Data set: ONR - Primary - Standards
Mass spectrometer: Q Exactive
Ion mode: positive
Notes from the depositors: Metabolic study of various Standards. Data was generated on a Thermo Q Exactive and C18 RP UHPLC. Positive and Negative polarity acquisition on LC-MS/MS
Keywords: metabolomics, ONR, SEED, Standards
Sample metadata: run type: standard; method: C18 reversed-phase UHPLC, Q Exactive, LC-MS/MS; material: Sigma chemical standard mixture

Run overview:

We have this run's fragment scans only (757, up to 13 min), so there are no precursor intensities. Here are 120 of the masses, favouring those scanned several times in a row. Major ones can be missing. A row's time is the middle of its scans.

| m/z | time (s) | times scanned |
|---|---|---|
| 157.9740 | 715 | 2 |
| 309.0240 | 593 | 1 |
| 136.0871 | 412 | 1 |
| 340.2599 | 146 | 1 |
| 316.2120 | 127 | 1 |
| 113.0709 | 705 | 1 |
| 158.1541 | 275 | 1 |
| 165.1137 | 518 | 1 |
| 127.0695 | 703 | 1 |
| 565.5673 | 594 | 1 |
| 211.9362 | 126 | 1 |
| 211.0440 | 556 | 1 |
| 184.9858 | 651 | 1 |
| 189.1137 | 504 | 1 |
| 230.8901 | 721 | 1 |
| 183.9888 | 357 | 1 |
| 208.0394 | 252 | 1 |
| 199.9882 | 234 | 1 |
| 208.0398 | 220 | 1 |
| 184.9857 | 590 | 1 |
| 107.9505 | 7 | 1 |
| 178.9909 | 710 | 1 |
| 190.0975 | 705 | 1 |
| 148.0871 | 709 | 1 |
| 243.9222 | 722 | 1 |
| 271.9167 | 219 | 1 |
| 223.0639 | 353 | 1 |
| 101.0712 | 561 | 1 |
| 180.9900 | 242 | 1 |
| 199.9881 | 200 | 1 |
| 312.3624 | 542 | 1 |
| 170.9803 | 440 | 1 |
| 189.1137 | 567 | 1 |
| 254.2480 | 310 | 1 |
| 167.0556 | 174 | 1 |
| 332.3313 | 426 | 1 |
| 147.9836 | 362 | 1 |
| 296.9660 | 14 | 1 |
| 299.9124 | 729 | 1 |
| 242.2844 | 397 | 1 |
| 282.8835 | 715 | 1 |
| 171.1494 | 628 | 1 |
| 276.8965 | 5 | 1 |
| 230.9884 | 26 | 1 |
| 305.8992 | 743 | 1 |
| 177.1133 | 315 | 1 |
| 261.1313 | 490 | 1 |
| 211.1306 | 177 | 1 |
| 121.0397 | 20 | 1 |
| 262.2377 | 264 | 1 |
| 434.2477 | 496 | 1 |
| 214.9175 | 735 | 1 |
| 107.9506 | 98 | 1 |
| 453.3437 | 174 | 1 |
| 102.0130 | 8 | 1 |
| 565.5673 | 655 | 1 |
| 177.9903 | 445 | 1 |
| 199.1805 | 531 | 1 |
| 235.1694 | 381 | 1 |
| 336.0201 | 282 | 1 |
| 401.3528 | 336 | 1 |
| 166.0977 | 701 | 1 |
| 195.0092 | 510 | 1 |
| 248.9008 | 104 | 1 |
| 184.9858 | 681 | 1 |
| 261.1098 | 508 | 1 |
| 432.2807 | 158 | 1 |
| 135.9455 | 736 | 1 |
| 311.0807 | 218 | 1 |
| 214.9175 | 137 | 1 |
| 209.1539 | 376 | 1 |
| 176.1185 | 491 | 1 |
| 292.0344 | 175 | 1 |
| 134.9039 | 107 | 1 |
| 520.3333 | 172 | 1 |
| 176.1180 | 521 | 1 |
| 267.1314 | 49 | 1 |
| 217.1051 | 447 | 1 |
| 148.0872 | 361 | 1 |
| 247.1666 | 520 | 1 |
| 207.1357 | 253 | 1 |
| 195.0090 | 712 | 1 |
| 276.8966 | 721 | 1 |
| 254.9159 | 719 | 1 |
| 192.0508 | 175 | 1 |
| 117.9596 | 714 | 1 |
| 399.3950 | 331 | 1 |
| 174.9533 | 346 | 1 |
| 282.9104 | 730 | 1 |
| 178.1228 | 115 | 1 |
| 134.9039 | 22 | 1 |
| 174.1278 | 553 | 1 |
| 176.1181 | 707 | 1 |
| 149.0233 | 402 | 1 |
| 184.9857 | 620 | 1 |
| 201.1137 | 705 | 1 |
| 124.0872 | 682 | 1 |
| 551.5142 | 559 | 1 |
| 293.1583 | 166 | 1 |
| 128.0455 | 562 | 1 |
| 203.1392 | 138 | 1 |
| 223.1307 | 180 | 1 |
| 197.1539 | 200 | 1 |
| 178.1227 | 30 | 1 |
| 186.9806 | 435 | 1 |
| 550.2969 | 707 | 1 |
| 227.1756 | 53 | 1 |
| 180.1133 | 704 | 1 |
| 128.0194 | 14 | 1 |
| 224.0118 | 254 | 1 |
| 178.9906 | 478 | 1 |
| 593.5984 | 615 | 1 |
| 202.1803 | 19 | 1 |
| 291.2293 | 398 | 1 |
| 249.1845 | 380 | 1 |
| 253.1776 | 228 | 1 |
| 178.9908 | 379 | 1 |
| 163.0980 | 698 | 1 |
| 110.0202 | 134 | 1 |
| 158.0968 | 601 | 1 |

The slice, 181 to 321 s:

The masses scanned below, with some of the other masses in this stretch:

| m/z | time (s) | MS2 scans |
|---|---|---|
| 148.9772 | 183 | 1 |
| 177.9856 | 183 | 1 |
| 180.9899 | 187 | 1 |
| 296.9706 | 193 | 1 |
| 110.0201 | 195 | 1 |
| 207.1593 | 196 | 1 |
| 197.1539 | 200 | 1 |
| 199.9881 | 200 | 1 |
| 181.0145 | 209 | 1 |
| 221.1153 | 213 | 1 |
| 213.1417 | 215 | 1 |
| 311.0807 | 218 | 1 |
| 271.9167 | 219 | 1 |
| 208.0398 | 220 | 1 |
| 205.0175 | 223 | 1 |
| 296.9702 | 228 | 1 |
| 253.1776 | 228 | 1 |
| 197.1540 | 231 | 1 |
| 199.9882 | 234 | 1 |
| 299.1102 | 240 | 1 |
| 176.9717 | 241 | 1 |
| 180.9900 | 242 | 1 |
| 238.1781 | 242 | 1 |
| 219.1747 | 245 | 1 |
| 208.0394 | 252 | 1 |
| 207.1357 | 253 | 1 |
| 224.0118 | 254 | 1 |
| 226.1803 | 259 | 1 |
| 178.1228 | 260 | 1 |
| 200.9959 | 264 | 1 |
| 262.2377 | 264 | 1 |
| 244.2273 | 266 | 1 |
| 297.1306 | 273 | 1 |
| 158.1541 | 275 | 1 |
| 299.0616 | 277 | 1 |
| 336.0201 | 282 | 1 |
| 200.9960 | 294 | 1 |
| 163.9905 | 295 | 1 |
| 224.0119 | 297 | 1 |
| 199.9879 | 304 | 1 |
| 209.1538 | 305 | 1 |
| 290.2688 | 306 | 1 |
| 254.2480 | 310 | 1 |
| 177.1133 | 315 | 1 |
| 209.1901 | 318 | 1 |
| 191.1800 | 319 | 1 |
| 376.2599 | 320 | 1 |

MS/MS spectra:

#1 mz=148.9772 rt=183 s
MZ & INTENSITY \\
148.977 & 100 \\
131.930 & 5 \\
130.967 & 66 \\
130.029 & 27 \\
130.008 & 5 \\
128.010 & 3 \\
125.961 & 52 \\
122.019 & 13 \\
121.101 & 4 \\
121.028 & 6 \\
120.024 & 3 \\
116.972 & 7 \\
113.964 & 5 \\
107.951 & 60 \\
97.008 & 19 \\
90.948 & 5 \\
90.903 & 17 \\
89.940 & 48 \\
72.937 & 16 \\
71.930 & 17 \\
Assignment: Likely inorganic or metal-containing ion.

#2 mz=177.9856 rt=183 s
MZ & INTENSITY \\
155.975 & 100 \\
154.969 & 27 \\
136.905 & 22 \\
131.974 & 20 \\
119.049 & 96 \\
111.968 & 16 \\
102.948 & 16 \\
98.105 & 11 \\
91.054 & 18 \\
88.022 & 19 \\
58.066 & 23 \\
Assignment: No formula scored well. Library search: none.

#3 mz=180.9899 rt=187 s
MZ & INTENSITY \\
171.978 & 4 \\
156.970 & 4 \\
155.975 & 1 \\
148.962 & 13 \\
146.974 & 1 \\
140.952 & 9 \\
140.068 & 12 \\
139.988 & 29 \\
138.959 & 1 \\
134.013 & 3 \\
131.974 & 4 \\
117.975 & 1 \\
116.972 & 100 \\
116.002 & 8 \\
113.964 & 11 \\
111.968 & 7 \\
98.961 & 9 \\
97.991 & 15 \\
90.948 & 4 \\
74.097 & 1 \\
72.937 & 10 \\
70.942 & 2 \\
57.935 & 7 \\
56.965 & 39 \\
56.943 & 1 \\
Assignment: Likely inorganic or metal-containing ion.

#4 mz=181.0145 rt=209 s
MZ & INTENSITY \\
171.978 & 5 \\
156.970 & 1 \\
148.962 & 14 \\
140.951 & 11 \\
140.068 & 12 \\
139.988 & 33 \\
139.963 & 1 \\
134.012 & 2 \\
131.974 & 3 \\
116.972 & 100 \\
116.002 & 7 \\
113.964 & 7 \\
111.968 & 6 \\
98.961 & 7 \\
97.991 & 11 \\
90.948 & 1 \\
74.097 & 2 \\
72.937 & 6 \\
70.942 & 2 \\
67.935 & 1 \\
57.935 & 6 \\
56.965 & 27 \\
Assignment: Likely inorganic or metal-containing ion.

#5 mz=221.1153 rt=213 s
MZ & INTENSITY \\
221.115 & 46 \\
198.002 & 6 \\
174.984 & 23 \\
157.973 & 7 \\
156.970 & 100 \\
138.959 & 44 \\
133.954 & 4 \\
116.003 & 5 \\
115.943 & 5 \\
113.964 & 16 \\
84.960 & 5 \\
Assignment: Likely inorganic or metal-containing ion.

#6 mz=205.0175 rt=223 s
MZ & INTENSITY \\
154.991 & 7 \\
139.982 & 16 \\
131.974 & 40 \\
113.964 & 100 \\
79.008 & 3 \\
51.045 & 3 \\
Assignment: Likely inorganic or metal-containing ion.

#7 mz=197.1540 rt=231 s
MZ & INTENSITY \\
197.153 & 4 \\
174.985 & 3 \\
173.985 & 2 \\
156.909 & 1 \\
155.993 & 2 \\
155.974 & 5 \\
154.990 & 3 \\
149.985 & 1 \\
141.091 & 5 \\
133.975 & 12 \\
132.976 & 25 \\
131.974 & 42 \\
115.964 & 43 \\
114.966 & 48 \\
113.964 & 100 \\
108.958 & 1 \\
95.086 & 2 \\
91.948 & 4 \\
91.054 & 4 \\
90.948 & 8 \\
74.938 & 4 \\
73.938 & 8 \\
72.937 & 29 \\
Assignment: Likely inorganic or metal-containing ion.

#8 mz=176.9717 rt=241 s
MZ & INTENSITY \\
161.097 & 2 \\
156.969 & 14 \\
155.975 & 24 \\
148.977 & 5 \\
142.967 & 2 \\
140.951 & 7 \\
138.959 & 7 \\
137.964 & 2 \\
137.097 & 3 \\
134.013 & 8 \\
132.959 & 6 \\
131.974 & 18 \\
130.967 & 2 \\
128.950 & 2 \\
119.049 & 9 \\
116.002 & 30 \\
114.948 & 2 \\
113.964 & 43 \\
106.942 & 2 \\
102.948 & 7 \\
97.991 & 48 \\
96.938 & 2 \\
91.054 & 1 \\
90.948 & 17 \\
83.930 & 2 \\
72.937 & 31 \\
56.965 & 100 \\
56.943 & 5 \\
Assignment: Likely inorganic or metal-containing ion.

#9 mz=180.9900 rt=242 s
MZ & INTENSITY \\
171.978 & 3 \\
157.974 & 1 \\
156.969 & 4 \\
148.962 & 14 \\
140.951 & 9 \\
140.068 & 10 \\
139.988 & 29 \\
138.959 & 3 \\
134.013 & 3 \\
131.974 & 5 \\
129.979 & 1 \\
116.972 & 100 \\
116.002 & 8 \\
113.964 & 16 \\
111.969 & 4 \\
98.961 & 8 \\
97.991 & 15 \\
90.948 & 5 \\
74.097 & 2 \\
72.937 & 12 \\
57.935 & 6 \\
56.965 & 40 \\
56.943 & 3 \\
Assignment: Likely inorganic or metal-containing ion.

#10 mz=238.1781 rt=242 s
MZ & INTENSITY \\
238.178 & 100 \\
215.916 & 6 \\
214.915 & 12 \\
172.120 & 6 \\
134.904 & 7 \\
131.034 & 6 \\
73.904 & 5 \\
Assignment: The ion is C12H25NNaO2+. Another ion of the same compound would help confirm this.

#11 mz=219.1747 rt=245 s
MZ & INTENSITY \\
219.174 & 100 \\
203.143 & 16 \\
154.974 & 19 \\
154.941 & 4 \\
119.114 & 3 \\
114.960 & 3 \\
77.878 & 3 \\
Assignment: Ion formula probably C15H23O+.

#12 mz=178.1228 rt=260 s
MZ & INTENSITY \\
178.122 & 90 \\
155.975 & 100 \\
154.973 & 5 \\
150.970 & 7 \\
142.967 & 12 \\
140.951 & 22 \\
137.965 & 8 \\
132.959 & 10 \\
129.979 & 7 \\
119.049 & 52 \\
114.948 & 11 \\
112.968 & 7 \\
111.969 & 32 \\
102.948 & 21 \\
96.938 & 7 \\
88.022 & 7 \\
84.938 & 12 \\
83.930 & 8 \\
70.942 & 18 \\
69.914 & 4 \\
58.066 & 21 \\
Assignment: Ion formula probably C11H16NO+. The call may need more than this one scan. Much of the strong signal is not assigned to this ion.

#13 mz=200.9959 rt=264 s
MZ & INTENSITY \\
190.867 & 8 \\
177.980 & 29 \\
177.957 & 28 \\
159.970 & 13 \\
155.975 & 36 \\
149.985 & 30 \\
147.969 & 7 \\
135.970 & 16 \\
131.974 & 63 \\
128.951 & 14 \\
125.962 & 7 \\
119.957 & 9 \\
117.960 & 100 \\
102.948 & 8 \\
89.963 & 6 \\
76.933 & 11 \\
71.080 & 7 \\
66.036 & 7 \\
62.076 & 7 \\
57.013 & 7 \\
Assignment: Likely inorganic or metal-containing ion.

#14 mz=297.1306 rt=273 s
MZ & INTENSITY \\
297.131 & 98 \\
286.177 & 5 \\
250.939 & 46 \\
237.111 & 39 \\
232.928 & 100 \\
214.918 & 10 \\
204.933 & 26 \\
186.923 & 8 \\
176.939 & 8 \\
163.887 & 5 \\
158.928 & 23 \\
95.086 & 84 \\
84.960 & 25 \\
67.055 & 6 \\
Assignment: C13H22NaO6+; most likely C13H22O6 as [M+Na]+. No structure assigned. Much of the strong signal is not assigned to this ion.

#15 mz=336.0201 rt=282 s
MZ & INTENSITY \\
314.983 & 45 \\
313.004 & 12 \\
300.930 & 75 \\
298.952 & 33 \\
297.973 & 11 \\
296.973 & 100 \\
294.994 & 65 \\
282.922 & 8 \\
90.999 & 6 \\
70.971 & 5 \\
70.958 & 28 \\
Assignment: Likely inorganic or metal-containing ion.

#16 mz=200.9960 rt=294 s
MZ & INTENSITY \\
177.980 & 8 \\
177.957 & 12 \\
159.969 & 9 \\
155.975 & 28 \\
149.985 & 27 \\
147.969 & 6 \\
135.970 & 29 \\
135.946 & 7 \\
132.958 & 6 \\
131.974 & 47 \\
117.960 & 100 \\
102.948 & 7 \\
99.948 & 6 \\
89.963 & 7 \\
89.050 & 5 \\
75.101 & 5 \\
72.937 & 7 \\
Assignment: Likely inorganic or metal-containing ion.

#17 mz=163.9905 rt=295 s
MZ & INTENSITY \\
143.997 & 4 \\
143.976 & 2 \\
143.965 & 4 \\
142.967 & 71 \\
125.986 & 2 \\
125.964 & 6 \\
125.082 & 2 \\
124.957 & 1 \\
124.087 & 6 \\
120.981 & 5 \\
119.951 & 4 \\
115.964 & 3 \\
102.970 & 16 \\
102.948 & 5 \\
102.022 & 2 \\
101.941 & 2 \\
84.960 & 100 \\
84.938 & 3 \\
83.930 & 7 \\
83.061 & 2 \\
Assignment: Likely inorganic or metal-containing ion.

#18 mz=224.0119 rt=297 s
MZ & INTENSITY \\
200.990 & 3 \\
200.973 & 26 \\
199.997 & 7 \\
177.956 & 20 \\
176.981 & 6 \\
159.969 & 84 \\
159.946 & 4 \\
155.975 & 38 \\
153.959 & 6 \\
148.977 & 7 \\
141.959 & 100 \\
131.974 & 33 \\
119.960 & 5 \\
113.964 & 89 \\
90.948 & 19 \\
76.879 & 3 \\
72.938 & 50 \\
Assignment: Likely inorganic or metal-containing ion.

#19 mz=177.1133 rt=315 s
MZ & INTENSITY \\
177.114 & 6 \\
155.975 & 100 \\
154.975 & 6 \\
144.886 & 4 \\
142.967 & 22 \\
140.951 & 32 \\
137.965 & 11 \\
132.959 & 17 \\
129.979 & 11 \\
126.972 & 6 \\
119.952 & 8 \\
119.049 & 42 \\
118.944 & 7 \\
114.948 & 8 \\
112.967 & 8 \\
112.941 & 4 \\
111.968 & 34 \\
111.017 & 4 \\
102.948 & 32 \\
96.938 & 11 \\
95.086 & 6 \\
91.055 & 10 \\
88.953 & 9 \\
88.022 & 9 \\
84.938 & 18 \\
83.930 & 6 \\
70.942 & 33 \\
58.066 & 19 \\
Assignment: No formula scored well. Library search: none.

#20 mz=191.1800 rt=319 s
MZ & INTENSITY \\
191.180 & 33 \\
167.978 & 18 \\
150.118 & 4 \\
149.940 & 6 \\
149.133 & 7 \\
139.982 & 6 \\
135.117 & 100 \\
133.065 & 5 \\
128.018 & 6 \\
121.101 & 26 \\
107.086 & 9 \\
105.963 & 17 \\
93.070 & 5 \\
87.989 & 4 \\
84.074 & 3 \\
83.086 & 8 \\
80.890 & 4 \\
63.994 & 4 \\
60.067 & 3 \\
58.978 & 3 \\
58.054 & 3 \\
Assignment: The ion is C14H23+. This scan alone may not settle the call.
Annotated peaks:
- 191.180 C14H23+ precursor
- 149.133 C11H17+ loss of C3H6
- 135.117 C10H15+ loss of C4H8
- 121.101 C9H13+ loss of C5H10
- 107.086 C8H11+ loss of C6H12
- 93.070 C7H9+ loss of C7H14
- 83.086 C6H11+

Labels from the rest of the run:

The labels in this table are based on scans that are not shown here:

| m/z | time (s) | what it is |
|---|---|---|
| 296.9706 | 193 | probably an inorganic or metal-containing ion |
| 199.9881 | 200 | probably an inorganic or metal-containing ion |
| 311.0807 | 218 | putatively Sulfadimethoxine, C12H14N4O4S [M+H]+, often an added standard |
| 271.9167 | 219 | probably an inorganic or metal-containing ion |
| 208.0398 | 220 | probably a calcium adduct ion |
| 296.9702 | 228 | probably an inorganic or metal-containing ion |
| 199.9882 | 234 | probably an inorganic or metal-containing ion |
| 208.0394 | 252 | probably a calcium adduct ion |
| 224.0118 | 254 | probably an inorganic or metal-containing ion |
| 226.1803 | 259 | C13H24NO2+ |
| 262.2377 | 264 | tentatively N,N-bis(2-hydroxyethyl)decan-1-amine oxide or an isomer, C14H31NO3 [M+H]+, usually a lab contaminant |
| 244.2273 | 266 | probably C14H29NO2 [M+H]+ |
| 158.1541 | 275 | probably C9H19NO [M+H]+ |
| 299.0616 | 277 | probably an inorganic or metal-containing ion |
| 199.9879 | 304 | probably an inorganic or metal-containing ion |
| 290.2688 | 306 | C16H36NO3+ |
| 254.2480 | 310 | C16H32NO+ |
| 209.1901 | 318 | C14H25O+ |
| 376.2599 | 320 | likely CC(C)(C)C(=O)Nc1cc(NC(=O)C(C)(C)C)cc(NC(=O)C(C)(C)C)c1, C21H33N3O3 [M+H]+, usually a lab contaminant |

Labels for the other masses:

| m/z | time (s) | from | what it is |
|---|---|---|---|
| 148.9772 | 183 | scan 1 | probably an inorganic or metal-containing ion |
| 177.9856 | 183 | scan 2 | unknown |
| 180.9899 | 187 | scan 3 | probably an inorganic or metal-containing ion |
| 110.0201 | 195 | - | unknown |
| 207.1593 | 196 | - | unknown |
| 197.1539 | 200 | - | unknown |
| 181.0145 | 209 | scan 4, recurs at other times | probably an inorganic or metal-containing ion (perhaps background, or a peak's tail) |
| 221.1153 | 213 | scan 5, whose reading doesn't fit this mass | unknown |
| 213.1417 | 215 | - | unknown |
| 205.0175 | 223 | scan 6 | probably an inorganic or metal-containing ion |
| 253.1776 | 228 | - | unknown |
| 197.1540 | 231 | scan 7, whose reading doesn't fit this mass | unknown |
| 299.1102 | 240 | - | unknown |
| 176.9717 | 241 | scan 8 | probably an inorganic or metal-containing ion |
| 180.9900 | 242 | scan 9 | probably an inorganic or metal-containing ion |
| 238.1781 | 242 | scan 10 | probably C12H25NNaO2+ |
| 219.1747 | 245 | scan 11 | tentatively C15H23O+ |
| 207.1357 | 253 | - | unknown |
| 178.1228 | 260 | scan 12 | tentatively C11H16NO+ (the spectrum may be mixed) |
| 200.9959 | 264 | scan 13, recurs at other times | probably an inorganic or metal-containing ion (perhaps background, or a peak's tail) |
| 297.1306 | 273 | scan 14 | probably C13H22O6 [M+Na]+ (the spectrum may be mixed) |
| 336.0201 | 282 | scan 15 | probably an inorganic or metal-containing ion |
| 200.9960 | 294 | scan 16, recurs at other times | probably an inorganic or metal-containing ion (perhaps background, or a peak's tail) |
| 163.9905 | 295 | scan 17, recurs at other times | probably an inorganic or metal-containing ion (perhaps background, or a peak's tail) |
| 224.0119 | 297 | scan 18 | probably an inorganic or metal-containing ion |
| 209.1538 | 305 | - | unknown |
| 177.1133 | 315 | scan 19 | unknown |
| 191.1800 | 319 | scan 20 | probably C14H23+ |